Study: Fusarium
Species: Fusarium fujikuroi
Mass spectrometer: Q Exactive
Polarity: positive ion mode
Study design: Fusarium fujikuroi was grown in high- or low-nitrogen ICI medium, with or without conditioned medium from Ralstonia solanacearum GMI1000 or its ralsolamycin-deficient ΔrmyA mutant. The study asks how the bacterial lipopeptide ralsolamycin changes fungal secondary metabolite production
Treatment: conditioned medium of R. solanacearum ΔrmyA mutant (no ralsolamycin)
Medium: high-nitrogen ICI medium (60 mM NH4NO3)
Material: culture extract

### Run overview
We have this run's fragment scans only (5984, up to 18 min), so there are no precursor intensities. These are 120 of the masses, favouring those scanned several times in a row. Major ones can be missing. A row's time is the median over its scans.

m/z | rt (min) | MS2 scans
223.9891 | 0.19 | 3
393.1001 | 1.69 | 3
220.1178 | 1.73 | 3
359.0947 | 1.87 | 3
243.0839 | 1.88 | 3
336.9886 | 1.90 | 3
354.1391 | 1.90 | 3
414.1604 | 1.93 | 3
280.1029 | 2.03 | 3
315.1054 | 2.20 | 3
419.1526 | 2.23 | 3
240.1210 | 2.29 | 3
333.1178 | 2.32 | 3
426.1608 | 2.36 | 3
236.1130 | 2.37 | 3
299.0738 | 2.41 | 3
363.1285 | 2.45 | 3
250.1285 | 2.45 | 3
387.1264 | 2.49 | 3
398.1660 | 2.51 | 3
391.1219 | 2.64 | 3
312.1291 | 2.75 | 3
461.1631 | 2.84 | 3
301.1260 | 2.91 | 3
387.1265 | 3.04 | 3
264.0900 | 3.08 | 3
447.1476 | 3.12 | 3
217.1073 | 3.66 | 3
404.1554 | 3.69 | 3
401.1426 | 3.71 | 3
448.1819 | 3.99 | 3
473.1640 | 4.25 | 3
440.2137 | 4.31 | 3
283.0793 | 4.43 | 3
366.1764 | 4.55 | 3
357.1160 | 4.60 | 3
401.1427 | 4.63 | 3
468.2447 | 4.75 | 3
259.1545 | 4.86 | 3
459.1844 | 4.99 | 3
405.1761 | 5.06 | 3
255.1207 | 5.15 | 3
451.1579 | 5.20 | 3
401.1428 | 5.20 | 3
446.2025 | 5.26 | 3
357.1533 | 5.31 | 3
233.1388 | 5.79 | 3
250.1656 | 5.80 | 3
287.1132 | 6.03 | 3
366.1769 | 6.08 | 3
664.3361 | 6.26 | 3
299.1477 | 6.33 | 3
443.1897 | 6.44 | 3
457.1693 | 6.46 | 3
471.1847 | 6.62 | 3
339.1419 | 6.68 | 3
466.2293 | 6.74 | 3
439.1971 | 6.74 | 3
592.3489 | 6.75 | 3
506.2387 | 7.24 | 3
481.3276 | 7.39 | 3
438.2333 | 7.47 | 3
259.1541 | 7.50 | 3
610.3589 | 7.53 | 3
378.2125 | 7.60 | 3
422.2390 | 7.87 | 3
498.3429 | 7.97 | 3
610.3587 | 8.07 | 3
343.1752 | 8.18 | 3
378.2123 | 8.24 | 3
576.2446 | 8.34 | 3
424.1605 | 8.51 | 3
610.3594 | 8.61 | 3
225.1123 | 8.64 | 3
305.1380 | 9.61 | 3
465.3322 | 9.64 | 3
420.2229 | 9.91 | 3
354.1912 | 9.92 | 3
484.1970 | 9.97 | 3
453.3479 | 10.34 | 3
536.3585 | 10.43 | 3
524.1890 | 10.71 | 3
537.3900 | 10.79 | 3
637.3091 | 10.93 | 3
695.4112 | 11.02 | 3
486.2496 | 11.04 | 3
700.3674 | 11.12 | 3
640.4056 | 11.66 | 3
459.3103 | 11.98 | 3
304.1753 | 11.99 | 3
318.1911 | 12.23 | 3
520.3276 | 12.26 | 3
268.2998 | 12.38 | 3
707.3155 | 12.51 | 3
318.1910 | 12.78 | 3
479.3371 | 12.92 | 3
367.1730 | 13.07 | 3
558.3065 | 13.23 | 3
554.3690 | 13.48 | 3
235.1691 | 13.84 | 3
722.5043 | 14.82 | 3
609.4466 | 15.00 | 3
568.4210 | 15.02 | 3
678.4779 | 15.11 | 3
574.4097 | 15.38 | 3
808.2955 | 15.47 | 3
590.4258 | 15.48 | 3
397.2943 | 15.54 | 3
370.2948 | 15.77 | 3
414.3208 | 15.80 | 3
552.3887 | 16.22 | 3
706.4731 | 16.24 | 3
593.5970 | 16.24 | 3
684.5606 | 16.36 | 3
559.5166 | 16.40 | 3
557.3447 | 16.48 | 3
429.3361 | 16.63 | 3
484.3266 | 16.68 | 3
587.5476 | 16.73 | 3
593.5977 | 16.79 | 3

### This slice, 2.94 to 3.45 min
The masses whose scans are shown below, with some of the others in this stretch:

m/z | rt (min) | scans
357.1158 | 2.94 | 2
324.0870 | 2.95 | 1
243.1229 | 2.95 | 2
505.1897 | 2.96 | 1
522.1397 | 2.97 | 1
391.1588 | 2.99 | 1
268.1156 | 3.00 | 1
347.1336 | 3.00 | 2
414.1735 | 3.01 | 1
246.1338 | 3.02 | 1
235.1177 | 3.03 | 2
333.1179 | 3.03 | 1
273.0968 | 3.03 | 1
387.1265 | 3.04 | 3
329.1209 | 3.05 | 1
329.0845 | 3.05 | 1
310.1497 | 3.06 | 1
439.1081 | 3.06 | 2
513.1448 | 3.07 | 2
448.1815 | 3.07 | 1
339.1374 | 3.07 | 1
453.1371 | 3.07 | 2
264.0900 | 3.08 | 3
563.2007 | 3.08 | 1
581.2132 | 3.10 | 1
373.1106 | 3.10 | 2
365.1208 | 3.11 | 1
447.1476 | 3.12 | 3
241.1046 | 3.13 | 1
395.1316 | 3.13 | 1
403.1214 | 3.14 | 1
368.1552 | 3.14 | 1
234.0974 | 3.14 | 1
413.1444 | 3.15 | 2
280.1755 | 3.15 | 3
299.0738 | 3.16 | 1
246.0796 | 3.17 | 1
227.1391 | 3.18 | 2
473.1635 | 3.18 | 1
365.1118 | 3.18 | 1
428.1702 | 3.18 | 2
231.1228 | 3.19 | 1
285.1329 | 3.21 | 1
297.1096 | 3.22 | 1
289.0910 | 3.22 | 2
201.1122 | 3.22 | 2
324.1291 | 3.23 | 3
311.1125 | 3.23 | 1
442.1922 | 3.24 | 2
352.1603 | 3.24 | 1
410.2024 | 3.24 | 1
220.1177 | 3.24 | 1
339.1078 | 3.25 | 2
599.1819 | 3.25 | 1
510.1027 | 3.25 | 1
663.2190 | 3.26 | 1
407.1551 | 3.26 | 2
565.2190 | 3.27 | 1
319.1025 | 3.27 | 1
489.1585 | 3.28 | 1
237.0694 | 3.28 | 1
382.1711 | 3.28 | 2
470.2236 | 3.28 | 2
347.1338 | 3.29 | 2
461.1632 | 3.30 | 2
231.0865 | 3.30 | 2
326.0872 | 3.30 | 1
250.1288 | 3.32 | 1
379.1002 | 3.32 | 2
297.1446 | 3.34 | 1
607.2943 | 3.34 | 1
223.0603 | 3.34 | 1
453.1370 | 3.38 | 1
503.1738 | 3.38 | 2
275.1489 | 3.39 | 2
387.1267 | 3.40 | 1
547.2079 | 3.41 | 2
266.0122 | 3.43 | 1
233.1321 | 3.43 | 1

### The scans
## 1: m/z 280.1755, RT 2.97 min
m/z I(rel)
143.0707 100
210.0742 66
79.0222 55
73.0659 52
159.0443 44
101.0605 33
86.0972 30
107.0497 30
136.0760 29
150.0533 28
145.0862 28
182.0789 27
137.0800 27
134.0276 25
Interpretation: Ion formula probably C12H26NO6+. A better scan would help confirm this.
Assigned peaks: 73.0659 = C4H9O+; 101.0605 = C5H9O2+; 107.0497 = C7H7O+; 145.0862 = C7H13O3+

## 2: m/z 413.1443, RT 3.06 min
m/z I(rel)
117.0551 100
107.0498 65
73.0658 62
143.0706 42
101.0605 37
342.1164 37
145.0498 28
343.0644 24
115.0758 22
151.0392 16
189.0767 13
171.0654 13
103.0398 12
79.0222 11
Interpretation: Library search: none. Formula candidates: C19H25O10+ 0.70. If right, neutral C19H24O10, [M+H]+. Under C19H25O10+: fragments: 189.0767 C8H13O5+, 171.0654 C8H11O4+, 151.0392 C8H7O3+, 145.0498 C6H9O4+, 117.0551 C5H9O3+, 115.0758 C6H11O2+, 107.0498 C7H7O+, 103.0398 C4H7O3+, 101.0605 C5H9O2+, 73.0658 C4H9O+.

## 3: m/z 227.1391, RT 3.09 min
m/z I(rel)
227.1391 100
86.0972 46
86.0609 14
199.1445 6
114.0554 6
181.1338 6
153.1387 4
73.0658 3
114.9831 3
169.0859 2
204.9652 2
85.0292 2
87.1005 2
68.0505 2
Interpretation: Composition C11H19N2O3+; not identified further.
Assigned peaks: 68.0505 = C4H6N+; 73.0658 = C4H9O+; 85.0292 = C4H5O2+; 86.0609 = C4H8NO+; 86.0972 = C5H12N+; 114.0554 = C5H8NO2+; 153.1387 = C9H17N2+ loss of C2H2O3; 169.0859 = C9H13O3+ loss of C2H6N2; 181.1338 = C10H17N2O+ loss of CH2O2; 199.1445 = C10H19N2O2+ loss of CO; 227.1391 = precursor

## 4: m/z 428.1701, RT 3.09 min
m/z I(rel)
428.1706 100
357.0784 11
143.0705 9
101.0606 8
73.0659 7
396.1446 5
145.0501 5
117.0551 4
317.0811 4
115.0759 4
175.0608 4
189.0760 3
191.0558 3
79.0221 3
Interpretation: Ion formula probably C23H26NO7+.
Assigned peaks: 73.0659 = C4H9O+; 101.0606 = C5H9O2+; 115.0759 = C6H11O2+; 117.0551 = C5H9O3+; 145.0501 = C6H9O4+; 175.0608 = C7H11O5+; 189.0760 = C8H13O5+; 191.0558 = C7H11O6+; 317.0811 = C20H13O4+; 396.1446 = C22H22NO6+ loss of CH4O; 428.1706 = precursor

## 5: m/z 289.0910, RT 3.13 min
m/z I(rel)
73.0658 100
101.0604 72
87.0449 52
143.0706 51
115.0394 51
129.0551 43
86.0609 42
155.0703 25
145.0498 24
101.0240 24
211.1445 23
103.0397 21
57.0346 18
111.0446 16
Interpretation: Ion formula probably C12H17O8+.
Assigned peaks: 57.0346 = C3H5O+; 73.0658 = C4H9O+; 87.0449 = C4H7O2+; 101.0240 = C4H5O3+; 101.0604 = C5H9O2+; 103.0397 = C4H7O3+; 111.0446 = C6H7O2+; 115.0394 = C5H7O3+; 129.0551 = C6H9O3+; 145.0498 = C6H9O4+; 155.0703 = C8H11O3+

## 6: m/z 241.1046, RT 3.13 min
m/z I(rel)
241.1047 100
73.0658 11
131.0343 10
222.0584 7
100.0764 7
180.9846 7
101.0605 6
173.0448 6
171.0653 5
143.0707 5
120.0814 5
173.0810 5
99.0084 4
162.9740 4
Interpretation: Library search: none. No formula scored well. Fragments with one fitting formula: 101.0605 C5H9O2+, 73.0658 C4H9O+.

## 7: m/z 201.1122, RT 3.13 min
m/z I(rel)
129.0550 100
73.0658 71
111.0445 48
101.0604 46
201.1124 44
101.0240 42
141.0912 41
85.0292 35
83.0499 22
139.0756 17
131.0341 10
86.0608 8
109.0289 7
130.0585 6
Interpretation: Composition C10H17O4+; not identified further.
Assigned peaks: 73.0658 = C4H9O+; 83.0499 = C5H7O+; 85.0292 = C4H5O2+; 101.0240 = C4H5O3+; 101.0604 = C5H9O2+; 109.0289 = C6H5O2+; 111.0445 = C6H7O2+ loss of C4H10O2; 129.0550 = C6H9O3+ loss of C4H8O; 131.0341 = C5H7O4+ loss of C5H10; 139.0756 = C8H11O2+ loss of C2H6O2; 141.0912 = C8H13O2+ loss of C2H4O2; 201.1124 = precursor

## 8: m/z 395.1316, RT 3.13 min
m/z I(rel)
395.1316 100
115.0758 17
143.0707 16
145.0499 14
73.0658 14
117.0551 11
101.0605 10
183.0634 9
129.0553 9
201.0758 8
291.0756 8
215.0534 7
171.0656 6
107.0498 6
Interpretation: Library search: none. No formula scored well. Fragments with one fitting formula: 117.0551 C5H9O3+, 107.0498 C7H7O+, 101.0605 C5H9O2+, 73.0658 C4H9O+.

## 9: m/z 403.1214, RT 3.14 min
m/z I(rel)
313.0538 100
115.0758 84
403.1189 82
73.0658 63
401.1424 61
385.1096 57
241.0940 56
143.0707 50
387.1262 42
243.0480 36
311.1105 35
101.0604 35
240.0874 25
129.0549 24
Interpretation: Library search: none. No formula scored well. Fragments with one fitting formula: 101.0604 C5H9O2+, 73.0658 C4H9O+.

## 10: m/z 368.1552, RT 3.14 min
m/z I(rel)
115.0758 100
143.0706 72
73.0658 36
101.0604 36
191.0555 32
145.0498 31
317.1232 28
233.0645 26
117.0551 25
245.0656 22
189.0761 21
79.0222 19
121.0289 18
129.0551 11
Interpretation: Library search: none. No formula scored well. Fragments with one fitting formula: 117.0551 C5H9O3+, 101.0604 C5H9O2+, 73.0658 C4H9O+.

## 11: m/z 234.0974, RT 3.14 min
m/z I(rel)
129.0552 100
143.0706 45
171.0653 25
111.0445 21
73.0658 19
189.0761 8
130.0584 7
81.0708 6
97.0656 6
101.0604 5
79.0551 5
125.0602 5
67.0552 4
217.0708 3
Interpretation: Likely formula C9H12O6 ([M+NH4]+, ion C9H16NO6+).
Assigned peaks: 67.0552 = C5H7+; 73.0658 = C4H9O+; 79.0551 = C6H7+; 81.0708 = C6H9+; 97.0656 = C6H9O+; 101.0604 = C5H9O2+; 111.0445 = C6H7O2+; 125.0602 = C7H9O2+; 129.0552 = C6H9O3+; 171.0653 = C8H11O4+ loss of CH5NO2; 189.0761 = C8H13O5+ loss of CH3NO

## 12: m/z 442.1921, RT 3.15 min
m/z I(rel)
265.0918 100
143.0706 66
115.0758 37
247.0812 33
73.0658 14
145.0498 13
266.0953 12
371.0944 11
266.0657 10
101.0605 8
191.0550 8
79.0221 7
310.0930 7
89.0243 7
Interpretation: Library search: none. No formula scored well. Fragments with one fitting formula: 101.0605 C5H9O2+, 89.0243 C3H5O3+, 73.0658 C4H9O+.

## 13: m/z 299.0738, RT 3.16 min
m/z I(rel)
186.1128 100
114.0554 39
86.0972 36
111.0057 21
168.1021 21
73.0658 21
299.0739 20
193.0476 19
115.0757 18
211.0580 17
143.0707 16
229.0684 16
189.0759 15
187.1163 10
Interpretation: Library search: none. No formula scored well. Fragments with one fitting formula: 114.0554 C5H8NO2+, 86.0972 C5H12N+, 73.0658 C4H9O+.

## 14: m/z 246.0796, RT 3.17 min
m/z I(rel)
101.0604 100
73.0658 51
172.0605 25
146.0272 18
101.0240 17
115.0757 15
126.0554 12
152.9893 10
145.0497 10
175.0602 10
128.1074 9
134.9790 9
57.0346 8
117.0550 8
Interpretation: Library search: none. Formula candidates: C10H16NO4S+ 0.66. If right, neutral C10H15NO4S, [M+H]+. Under C10H16NO4S+: peaks explained: 172.0605 C7H10NO4+, 146.0272 C5H8NO2S+, 145.0497 C6H9O4+, 128.1074 C7H14NO+, 126.0554 C6H8NO2+, 117.0550 C5H9O3+, 115.0757 C6H11O2+, 101.0604 C5H9O2+, 101.0240 C4H5O3+, 73.0658 C4H9O+, 57.0346 C3H5O+.

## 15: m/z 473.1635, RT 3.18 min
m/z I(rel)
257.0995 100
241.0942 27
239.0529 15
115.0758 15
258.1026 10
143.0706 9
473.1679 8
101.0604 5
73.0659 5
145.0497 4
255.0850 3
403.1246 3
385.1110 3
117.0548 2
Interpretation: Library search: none. No formula scored well. Fragments with one fitting formula: 101.0604 C5H9O2+, 73.0659 C4H9O+.

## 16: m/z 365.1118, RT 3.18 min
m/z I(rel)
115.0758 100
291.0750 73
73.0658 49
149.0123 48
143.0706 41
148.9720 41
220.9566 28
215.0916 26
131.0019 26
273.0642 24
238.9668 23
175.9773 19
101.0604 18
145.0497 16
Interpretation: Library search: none. Formula candidates: C12H21N4O7S+ 0.08. Fragments with one fitting formula: 101.0604 C5H9O2+, 73.0658 C4H9O+.

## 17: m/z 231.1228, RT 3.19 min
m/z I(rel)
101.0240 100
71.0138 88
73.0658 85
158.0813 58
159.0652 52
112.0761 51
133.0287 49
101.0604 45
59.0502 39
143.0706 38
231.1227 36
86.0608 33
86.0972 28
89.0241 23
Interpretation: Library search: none. No formula scored well. Fragments with one fitting formula: 101.0604 C5H9O2+, 101.0240 C4H5O3+, 89.0241 C3H5O3+, 86.0972 C5H12N+, 86.0608 C4H8NO+, 73.0658 C4H9O+, 71.0138 C3H3O2+, 59.0502 C3H7O+.

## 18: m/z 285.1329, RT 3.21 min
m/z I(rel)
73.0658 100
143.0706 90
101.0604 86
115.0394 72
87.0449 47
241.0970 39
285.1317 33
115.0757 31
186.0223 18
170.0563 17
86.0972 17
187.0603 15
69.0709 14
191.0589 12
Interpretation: Possibly a dimer of the ion at 143.0706. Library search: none. No formula scored well. Fragments with one fitting formula: 115.0394 C5H7O3+, 101.0604 C5H9O2+, 87.0449 C4H7O2+, 86.0972 C5H12N+, 73.0658 C4H9O+, 69.0709 C5H9+.

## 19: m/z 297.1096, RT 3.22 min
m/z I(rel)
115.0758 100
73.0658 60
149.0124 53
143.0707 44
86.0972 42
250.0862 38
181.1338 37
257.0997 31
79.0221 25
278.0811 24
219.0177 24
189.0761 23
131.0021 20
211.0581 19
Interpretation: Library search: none. No formula scored well. Fragments with one fitting formula: 86.0972 C5H12N+, 73.0658 C4H9O+.

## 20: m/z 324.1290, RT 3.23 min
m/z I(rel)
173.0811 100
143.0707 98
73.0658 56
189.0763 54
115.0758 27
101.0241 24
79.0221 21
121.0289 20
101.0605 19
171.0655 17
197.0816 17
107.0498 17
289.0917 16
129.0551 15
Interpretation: Likely formula C12H18O9 ([M+NH4]+, ion C12H22NO9+).
Assigned peaks: 73.0658 = C4H9O+; 101.0241 = C4H5O3+; 101.0605 = C5H9O2+; 107.0498 = C7H7O+; 115.0758 = C6H11O2+; 121.0289 = C7H5O2+; 129.0551 = C6H9O3+; 171.0655 = C8H11O4+; 173.0811 = C8H13O4+; 189.0763 = C8H13O5+; 197.0816 = C10H13O4+; 289.0917 = C12H17O8+ loss of H2O + NH3

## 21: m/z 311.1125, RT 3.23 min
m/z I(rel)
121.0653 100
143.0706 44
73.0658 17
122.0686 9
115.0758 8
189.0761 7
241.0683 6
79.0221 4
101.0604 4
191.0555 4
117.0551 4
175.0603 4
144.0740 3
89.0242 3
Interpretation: Ion formula probably C15H19O7+.
Assigned peaks: 73.0658 = C4H9O+; 101.0604 = C5H9O2+; 115.0758 = C6H11O2+; 121.0653 = C8H9O+; 189.0761 = C8H13O5+; 191.0555 = C7H11O6+

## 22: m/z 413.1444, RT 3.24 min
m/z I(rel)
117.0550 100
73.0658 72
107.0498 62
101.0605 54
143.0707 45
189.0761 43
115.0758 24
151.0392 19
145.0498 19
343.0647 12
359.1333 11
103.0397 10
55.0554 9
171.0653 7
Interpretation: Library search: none. Formula candidates: C19H25O10+ 0.69. If right, neutral C19H24O10, [M+H]+. Under C19H25O10+: fragments: 359.1333 C16H23O9+, 189.0761 C8H13O5+, 171.0653 C8H11O4+, 151.0392 C8H7O3+, 145.0498 C6H9O4+, 117.0550 C5H9O3+, 115.0758 C6H11O2+, 107.0498 C7H7O+, 103.0397 C4H7O3+, 101.0605 C5H9O2+, 73.0658 C4H9O+, 55.0554 C4H7+.

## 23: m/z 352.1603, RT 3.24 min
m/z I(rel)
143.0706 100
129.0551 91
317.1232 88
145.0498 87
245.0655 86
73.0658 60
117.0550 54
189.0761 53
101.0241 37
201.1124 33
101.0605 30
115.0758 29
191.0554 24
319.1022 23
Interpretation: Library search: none. No formula scored well. Neutral losses: H2O + NH3 to 317.1232. Fragments with one fitting formula: 117.0550 C5H9O3+, 101.0605 C5H9O2+, 101.0241 C4H5O3+, 73.0658 C4H9O+.

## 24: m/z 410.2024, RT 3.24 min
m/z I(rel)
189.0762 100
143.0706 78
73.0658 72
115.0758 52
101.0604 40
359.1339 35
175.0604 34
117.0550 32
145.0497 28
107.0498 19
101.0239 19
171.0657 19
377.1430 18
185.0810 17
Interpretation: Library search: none. No formula scored well. Fragments with one fitting formula: 117.0550 C5H9O3+, 107.0498 C7H7O+, 101.0604 C5H9O2+, 101.0239 C4H5O3+, 73.0658 C4H9O+.

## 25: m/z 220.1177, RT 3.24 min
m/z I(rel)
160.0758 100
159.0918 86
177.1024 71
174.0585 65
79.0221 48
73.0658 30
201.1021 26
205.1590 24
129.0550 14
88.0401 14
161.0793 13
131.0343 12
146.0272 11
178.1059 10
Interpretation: Ion formula probably C9H18NO5+. Much of the strong signal is not assigned to this ion.

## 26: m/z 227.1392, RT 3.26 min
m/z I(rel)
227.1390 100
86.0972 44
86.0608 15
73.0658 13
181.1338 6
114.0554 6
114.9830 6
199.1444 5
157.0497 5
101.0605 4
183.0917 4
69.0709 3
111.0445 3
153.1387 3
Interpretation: Likely formula C11H18N2O3 ([M+H]+, ion C11H19N2O3+).
Candidates for C11H18N2O3 [M+H]+, with the chance of each: CCC(C)C1NC(=O)C2C(O)CCN2C1=O 0.06; CC(C)CC1NC(=O)C2C(O)CCN2C1=O 0.04; not listed 0.90
Assigned peaks: 69.0709 = C5H9+; 73.0658 = C4H9O+; 86.0608 = C4H8NO+; 86.0972 = C5H12N+; 101.0605 = C5H9O2+; 111.0445 = C6H7O2+; 114.0554 = C5H8NO2+; 153.1387 = C9H17N2+ loss of C2H2O3; 181.1338 = C10H17N2O+ loss of CH2O2; 199.1444 = C10H19N2O2+ loss of CO; 227.1390 = precursor

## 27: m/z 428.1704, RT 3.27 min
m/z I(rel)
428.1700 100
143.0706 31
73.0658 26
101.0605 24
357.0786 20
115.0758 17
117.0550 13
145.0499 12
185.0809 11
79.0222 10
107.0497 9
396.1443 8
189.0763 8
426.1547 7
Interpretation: Ion formula probably C23H26NO7+.
Assigned peaks: 73.0658 = C4H9O+; 101.0605 = C5H9O2+; 107.0497 = C7H7O+; 115.0758 = C6H11O2+; 117.0550 = C5H9O3+; 145.0499 = C6H9O4+; 185.0809 = C9H13O4+; 189.0763 = C8H13O5+; 396.1443 = C22H22NO6+ loss of CH4O; 428.1700 = precursor

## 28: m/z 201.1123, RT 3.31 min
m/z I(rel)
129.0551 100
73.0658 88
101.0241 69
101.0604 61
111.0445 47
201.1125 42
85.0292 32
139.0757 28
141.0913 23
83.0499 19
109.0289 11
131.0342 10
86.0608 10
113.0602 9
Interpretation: Composition C10H17O4+; not identified further.
Assigned peaks: 73.0658 = C4H9O+; 83.0499 = C5H7O+; 85.0292 = C4H5O2+; 101.0241 = C4H5O3+; 101.0604 = C5H9O2+; 109.0289 = C6H5O2+; 111.0445 = C6H7O2+ loss of C4H10O2; 113.0602 = C6H9O2+ loss of C4H8O2; 129.0551 = C6H9O3+ loss of C4H8O; 131.0342 = C5H7O4+ loss of C5H10; 139.0757 = C8H11O2+ loss of C2H6O2; 141.0913 = C8H13O2+ loss of C2H4O2; 201.1125 = precursor

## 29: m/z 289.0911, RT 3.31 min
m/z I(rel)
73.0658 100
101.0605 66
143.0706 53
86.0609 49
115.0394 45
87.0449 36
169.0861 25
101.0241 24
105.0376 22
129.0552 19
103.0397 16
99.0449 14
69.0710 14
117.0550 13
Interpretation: Comes out with scan 20, and the two masses fit one molecule, C12H18O9, as [M+NH4]+ there and [M+H-H2O]+ here. Going by this scan only: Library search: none. No formula scored well. Fragments with one fitting formula: 117.0550 C5H9O3+, 115.0394 C5H7O3+, 103.0397 C4H7O3+, 101.0605 C5H9O2+, 101.0241 C4H5O3+, 99.0449 C5H7O2+, 87.0449 C4H7O2+, 86.0609 C4H8NO+, 73.0658 C4H9O+, 69.0710 C5H9+.

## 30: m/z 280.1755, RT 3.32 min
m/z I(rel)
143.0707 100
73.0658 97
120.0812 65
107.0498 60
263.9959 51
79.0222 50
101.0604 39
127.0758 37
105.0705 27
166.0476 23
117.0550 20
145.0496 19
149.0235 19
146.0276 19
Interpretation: Ion formula probably C12H26NO6+. A better scan would help confirm this.
Assigned peaks: 73.0658 = C4H9O+; 101.0604 = C5H9O2+; 105.0705 = C8H9+; 107.0498 = C7H7O+; 117.0550 = C5H9O3+; 127.0758 = C7H11O2+; 145.0496 = C6H9O4+

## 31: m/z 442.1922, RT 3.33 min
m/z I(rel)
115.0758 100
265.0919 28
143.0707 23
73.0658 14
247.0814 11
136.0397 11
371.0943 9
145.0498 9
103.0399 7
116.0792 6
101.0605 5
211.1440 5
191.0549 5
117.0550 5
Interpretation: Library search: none. No formula scored well. Fragments with one fitting formula: 103.0399 C4H7O3+, 101.0605 C5H9O2+, 73.0658 C4H9O+.

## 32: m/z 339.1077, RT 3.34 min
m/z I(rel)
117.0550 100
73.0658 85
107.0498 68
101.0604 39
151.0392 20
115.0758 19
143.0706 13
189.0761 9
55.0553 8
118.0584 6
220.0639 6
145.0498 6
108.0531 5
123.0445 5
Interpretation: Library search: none. Formula candidates: C16H19O8+ 0.73. Under C16H19O8+: assigned product ions: 189.0761 C8H13O5+, 151.0392 C8H7O3+, 145.0498 C6H9O4+, 123.0445 C7H7O2+, 117.0550 C5H9O3+, 115.0758 C6H11O2+, 107.0498 C7H7O+, 101.0604 C5H9O2+, 73.0658 C4H9O+, 55.0553 C4H7+.

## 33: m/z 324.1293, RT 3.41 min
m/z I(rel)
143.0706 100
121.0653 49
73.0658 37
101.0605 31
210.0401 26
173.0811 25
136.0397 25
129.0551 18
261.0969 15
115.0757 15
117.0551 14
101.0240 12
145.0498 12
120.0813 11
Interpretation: Ion formula probably C12H22NO9+. A better scan would help confirm this.
Assigned peaks: 73.0658 = C4H9O+; 101.0240 = C4H5O3+; 101.0605 = C5H9O2+; 115.0757 = C6H11O2+; 117.0551 = C5H9O3+; 121.0653 = C8H9O+; 129.0551 = C6H9O3+; 145.0498 = C6H9O4+; 173.0811 = C8H13O4+; 210.0401 = C9H8NO5+; 261.0969 = C11H17O7+ loss of CH5NO2

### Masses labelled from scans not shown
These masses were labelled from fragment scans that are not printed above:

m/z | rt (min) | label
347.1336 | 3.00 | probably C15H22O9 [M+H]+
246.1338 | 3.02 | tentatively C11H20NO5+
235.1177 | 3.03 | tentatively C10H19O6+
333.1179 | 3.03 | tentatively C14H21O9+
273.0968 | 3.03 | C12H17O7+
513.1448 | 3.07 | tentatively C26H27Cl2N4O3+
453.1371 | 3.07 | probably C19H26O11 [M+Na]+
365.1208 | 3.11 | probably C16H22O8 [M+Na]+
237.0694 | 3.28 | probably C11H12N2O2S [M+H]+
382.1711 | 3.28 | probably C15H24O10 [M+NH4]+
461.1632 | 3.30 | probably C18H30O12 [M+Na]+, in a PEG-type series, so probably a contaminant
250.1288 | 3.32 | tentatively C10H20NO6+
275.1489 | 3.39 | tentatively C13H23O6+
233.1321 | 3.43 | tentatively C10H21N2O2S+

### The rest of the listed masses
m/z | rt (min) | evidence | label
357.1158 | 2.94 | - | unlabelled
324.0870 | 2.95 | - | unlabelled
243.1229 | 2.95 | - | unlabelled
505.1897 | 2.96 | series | probably a PEG-type polymer or detergent, in a series with steps of C2H4O
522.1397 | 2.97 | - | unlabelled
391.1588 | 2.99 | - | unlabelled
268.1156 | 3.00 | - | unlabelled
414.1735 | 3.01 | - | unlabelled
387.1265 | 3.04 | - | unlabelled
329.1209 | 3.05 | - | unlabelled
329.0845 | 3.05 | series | probably a PEG-type polymer or detergent, in a series with steps of C2H4O
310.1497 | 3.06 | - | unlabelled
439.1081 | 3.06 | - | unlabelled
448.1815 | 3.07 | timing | probably [M+NH4]+ of the molecule that gives 453.1371 (C19H26O11)
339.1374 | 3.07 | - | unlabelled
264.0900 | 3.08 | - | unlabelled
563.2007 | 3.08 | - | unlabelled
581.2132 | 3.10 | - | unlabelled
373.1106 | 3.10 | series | probably a PEG-type polymer or detergent, in a series with steps of C2H4O
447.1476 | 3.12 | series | probably a PEG-type polymer or detergent, in a series with steps of C2H4O
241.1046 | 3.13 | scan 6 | unlabelled
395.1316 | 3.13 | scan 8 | unlabelled
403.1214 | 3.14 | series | probably a PEG-type polymer or detergent, in a series with steps of C2H4O
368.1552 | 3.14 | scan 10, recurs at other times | unlabelled (perhaps background, or a peak's tail)
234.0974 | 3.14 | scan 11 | probably C9H12O6 [M+NH4]+
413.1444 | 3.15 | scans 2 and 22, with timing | probably [M+H-H2O]+ of the molecule that gives 453.1371 (C19H26O11)
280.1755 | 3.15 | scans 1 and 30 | tentatively C12H26NO6+
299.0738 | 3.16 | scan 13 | unlabelled
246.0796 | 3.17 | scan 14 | unlabelled
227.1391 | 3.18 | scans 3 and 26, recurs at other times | probably C11H18N2O3 [M+H]+ (perhaps background, or a peak's tail)
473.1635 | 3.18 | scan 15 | unlabelled
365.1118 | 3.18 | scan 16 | unlabelled
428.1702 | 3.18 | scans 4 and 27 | tentatively C23H26NO7+
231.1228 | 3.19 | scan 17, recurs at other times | unlabelled (perhaps background, or a peak's tail)
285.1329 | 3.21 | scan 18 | unlabelled
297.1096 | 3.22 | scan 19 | unlabelled
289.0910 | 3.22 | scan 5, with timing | probably [M+H-H2O]+ of the molecule that gives 324.1291 (C12H18O9)
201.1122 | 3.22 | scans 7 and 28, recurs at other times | C10H17O4+ (perhaps background, or a peak's tail)
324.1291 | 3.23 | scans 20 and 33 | probably C12H18O9 [M+NH4]+
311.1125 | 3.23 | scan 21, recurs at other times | tentatively C15H19O7+ (perhaps background, or a peak's tail)
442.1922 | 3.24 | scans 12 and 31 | unlabelled
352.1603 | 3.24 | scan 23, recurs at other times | unlabelled (perhaps background, or a peak's tail)
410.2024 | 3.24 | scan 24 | unlabelled
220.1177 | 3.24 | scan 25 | tentatively C9H18NO5+ (the spectrum may be mixed)
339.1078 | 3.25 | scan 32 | unlabelled
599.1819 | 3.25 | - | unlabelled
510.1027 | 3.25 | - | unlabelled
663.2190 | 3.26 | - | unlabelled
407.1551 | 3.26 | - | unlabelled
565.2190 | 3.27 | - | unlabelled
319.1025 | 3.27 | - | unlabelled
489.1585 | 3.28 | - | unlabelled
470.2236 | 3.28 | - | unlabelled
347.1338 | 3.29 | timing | probably [M+H-H2O]+ of the molecule that gives 382.1711 (C15H24O10)
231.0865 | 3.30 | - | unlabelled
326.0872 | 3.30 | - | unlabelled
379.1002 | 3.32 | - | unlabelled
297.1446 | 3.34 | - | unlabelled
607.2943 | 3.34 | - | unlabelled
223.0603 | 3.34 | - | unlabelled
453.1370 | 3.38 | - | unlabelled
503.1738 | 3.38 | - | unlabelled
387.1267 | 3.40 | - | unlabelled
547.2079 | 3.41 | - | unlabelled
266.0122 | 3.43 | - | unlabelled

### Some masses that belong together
- At 3.07 min, 3 masses probably come from one molecule, C19H26O11: 453.1371 [M+Na]+, 448.1815 [M+NH4]+ and 413.1444 [M+H-H2O]+.
- At 3.23 min, 2 masses probably come from one molecule, C12H18O9: 324.1291 [M+NH4]+ and 289.0910 [M+H-H2O]+.
- At 3.28 min, 2 masses probably come from one molecule, C15H24O10: 382.1711 [M+NH4]+ and 347.1338 [M+H-H2O]+.